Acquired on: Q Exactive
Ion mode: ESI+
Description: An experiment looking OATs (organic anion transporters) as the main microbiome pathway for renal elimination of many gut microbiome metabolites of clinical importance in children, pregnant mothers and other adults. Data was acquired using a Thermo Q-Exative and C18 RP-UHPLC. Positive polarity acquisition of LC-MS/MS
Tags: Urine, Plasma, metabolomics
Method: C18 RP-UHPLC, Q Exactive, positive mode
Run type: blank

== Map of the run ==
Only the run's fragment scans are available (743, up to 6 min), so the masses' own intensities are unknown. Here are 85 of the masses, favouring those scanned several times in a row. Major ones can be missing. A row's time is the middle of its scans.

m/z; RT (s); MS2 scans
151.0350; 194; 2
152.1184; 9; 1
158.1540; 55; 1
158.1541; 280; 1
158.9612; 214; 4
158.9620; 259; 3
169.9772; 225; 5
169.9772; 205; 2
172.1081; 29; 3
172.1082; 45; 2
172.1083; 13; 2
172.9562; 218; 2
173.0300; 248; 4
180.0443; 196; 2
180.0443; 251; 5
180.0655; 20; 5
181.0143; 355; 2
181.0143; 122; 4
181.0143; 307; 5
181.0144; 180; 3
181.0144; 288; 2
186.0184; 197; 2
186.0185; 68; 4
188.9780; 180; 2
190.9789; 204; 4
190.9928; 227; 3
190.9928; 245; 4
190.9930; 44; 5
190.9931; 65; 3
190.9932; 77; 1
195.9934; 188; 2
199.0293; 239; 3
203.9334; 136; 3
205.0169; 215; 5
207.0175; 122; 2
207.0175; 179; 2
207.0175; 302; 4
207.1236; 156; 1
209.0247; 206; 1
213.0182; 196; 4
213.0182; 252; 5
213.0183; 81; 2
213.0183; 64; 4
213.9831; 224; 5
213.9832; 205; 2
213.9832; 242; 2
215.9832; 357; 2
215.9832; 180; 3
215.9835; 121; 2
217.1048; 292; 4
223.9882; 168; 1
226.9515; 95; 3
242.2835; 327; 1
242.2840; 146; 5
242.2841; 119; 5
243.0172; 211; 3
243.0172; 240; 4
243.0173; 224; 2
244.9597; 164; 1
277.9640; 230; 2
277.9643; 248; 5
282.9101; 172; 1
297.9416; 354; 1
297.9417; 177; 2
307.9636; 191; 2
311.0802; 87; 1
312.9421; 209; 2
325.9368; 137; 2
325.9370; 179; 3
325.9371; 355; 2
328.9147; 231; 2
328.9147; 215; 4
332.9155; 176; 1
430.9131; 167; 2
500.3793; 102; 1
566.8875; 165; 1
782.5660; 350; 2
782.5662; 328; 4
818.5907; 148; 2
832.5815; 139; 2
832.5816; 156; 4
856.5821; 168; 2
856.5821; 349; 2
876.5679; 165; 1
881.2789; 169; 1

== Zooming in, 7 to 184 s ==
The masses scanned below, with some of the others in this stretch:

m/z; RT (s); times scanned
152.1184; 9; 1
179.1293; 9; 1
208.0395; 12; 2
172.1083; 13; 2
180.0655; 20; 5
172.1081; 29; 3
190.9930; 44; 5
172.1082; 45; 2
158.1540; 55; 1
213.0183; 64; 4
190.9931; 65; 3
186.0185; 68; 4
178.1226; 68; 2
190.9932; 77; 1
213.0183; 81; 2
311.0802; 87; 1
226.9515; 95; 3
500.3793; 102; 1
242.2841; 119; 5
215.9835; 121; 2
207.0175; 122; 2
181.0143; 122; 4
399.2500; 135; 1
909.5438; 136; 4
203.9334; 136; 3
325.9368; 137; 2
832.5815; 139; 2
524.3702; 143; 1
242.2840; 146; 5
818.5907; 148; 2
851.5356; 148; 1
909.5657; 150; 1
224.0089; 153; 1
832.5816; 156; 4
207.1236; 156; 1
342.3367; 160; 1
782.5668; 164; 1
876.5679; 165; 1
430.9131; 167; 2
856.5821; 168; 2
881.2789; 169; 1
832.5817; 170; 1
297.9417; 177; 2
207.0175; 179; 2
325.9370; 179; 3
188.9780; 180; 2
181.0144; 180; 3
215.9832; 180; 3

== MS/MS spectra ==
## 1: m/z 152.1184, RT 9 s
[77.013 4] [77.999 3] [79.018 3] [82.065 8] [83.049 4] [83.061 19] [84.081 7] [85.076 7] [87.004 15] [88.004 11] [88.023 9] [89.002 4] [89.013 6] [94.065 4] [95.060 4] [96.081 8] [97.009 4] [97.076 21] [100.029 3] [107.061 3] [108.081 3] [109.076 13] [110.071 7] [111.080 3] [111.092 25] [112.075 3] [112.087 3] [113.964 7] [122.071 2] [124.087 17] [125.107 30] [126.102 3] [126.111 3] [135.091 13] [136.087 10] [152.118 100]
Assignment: Best ion formula, uncertain: C8H14N3+. Confidence 0.84.
Peak formulas, by exact mass: 77.013: C4HN2+; 82.065: C5H8N+; 83.061: C4H7N2+; 84.081: C5H10N+; 85.076: C4H9N2+; 94.065: C6H8N+; 95.060: C5H7N2+; 96.081: C6H10N+; 97.076: C5H9N2+; 107.061: C6H7N2+; 108.081: C7H10N+; 109.076: C6H9N2+; 110.071: C5H8N3+; 111.092: C6H11N2+; 112.087: C5H10N3+; 122.071: C6H8N3+; 124.087: C6H10N3+; 125.107: C7H13N2+; 126.102: C6H12N3+; 135.091: C8H11N2+; 136.087: C7H10N3+; 152.118: precursor

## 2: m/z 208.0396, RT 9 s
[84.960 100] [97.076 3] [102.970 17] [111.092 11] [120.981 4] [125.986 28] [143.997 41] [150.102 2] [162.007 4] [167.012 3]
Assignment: Likely calcium adduct ion: CaC7H10N3O2+. Confidence 0.60.

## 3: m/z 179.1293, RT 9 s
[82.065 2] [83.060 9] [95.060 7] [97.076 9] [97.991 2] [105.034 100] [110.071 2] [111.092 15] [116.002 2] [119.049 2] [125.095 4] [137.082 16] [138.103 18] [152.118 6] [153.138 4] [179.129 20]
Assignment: Best ion formula, uncertain: C9H15N4+. The call may need more than this one scan.

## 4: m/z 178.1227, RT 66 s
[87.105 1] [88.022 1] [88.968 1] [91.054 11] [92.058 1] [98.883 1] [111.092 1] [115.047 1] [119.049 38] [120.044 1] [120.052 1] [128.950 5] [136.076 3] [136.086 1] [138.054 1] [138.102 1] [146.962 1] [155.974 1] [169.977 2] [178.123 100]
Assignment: The ion is C11H16NO+. Confidence 1.00.
Peak formulas, by exact mass: 91.054: C7H7+; 119.049: C8H7O+; 136.076: C8H10NO+; 178.123: precursor

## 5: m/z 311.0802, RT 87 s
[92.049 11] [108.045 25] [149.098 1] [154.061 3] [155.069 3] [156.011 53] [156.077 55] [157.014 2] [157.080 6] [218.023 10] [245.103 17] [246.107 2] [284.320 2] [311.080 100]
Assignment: Neutral formula C12H14N4O4S ([M+H]+); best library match Sulfadimethoxine, SMILES COc1cc(NS(=O)(=O)c2ccc(N)cc2)nc(OC)n1. Alternative with the same formula: Sulfadoxine (COc1ncnc(NS(=O)(=O)c2ccc(N)cc2)c1OC). Class: Benzene and substituted derivatives.
Peak formulas, by exact mass: 92.049: C6H6N+; 108.045: C6H6NO+; 154.061: C6H8N3O2+; 156.011: C6H6NO2S+; 156.077: C6H10N3O2+; 218.023: C6H8N3O4S+; 245.103: C12H13N4O2+; 311.080: precursor

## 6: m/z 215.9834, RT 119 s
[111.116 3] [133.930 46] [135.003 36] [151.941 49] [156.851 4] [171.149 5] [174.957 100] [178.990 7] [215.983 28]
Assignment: Likely inorganic or metal-containing ion. Confidence 0.80.

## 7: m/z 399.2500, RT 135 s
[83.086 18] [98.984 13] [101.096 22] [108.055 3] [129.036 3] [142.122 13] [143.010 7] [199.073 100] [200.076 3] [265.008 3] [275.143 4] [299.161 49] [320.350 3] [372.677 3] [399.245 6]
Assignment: Tri(butoxyethyl)phosphate, C18H39O7P, [M+H]+, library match (level 2). SMILES C(CC)COCCOP(=O)(OCCOCCCC)OCCOCCCC. Belongs to Organic acids and derivatives / Organic phosphoric acids and derivatives.
Peak formulas, by exact mass: 83.086: C6H11+; 98.984: H4O4P+; 101.096: C6H13O+ from *CCOCCCC; 143.010: C2H8O5P+; 199.073: C6H16O5P+; 299.161: C12H28O6P+ from *OP(=O)(OCCOCCCC)OCCOCCCC

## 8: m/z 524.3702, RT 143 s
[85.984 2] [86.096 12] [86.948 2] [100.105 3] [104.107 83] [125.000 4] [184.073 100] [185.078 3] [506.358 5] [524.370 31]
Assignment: lysophosphatidylcholine; LPC 18:0; C26H54NO7P; [M+H]+.
Peak formulas, by exact mass: 86.096: C5H12N+; 104.107: C5H14NO+; 184.073: C5H15NO4P+; 506.358: C26H53NO6P+; 524.370: precursor

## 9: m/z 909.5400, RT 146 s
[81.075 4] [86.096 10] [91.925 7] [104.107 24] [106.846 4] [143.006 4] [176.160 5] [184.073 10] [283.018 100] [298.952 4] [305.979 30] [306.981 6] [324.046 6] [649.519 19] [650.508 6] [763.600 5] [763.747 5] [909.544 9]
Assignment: Not annotated.

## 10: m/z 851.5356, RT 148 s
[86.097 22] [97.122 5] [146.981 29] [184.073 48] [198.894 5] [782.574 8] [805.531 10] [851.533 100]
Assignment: Neutral losses: CH2O2 to 805.531.

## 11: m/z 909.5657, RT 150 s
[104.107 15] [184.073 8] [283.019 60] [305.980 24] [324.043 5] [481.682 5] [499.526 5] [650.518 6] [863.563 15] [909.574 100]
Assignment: Neutral losses: CH2O2 to 863.563.

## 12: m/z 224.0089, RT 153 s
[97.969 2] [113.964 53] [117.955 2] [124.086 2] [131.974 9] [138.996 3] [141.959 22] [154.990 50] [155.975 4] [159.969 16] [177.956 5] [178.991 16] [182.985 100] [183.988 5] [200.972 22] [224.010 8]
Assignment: Likely inorganic or metal-containing ion. Confidence 0.80.

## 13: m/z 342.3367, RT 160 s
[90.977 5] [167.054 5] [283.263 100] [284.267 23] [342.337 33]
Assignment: The ion is C21H44NO2+. Confidence 0.98. Class: Organonitrogen compounds.
Peak formulas, by exact mass: 283.263: C18H35O2+; 342.337: precursor

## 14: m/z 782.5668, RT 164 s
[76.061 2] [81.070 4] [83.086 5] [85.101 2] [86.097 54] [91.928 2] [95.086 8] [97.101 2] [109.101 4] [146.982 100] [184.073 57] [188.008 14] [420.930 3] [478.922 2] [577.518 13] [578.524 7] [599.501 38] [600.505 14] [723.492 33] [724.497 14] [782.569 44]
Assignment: Likely the lipid PC 34:1 (C42H82NO8P, [M+Na]+). Confidence 0.90.
Peak formulas, by exact mass: 81.070: C6H9+; 83.086: C6H11+; 86.097: C5H12N+; 95.086: C7H11+; 109.101: C8H13+; 146.982: C2H5NaO4P+; 188.008: C4H8NNaO4P+; 723.492: C39H73NaO8P+; 782.569: precursor

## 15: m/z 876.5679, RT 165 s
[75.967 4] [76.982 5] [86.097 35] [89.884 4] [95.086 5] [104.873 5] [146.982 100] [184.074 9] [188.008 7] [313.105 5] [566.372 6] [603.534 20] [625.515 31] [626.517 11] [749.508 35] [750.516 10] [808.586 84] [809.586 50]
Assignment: Unassigned.

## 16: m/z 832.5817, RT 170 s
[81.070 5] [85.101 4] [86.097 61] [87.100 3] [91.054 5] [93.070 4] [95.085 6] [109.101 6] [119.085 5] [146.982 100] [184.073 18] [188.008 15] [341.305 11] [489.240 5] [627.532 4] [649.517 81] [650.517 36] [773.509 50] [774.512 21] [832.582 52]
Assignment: C46H84NNaO8P+; most likely C46H84NO8P as [M+Na]+. No structure assigned. A better scan would help confirm this. Confidence 0.78.
Peak formulas, by exact mass: 81.070: C6H9+; 86.097: C5H12N+; 91.054: C7H7+; 95.085: C7H11+; 109.101: C8H13+; 119.085: C9H11+; 146.982: C2H5NaO4P+; 188.008: C4H8NNaO4P+; 341.305: C21H41O3+; 489.240: C25H39NaO6P+; 773.509: C43H75NaO8P+; 832.582: precursor

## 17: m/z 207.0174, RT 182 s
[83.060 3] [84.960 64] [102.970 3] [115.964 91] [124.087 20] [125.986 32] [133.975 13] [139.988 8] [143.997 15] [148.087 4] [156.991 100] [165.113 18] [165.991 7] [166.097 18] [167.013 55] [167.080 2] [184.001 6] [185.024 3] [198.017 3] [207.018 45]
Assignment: Unknown.

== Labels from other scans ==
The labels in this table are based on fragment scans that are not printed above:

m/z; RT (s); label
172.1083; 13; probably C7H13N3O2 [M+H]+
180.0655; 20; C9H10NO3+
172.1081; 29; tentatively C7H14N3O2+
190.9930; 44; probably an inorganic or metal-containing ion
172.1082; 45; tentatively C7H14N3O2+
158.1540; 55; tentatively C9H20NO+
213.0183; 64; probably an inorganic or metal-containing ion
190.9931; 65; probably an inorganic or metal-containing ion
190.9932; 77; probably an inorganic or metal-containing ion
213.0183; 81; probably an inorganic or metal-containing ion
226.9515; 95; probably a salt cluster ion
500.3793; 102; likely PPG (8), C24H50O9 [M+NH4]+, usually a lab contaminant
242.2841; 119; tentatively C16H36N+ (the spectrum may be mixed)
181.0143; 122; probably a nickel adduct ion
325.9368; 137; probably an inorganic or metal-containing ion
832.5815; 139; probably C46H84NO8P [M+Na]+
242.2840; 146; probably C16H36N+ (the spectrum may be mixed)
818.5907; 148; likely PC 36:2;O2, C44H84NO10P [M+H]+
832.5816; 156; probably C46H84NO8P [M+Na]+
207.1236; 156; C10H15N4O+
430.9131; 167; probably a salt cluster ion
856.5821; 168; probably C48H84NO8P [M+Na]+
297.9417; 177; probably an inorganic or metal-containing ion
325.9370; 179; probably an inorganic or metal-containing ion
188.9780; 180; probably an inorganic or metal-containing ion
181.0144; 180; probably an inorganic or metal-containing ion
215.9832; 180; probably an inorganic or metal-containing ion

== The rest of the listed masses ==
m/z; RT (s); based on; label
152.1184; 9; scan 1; tentatively C8H14N3+
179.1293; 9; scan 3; tentatively C9H15N4+
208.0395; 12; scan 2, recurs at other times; probably a calcium adduct ion (perhaps background, or a peak's tail)
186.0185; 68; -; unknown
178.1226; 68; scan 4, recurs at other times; C11H16NO+ (perhaps background, or a peak's tail)
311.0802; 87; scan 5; putatively Sulfadimethoxine or an isomer, C12H14N4O4S [M+H]+, often an added standard
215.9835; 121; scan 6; probably an inorganic or metal-containing ion
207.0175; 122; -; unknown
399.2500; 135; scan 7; putatively Tri(butoxyethyl)phosphate, C18H39O7P [M+H]+, usually a lab contaminant
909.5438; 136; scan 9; unknown
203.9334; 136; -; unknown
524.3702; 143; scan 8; LPC 18:0, C26H54NO7P [M+H]+
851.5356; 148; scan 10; unknown
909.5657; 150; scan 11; unknown
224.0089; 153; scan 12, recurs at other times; probably an inorganic or metal-containing ion (perhaps background, or a peak's tail)
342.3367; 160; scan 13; C21H44NO2+
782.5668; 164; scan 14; likely PC 34:1, C42H82NO8P [M+Na]+
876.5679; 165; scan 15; unknown
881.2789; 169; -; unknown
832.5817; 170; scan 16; probably C46H84NO8P [M+Na]+
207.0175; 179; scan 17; unknown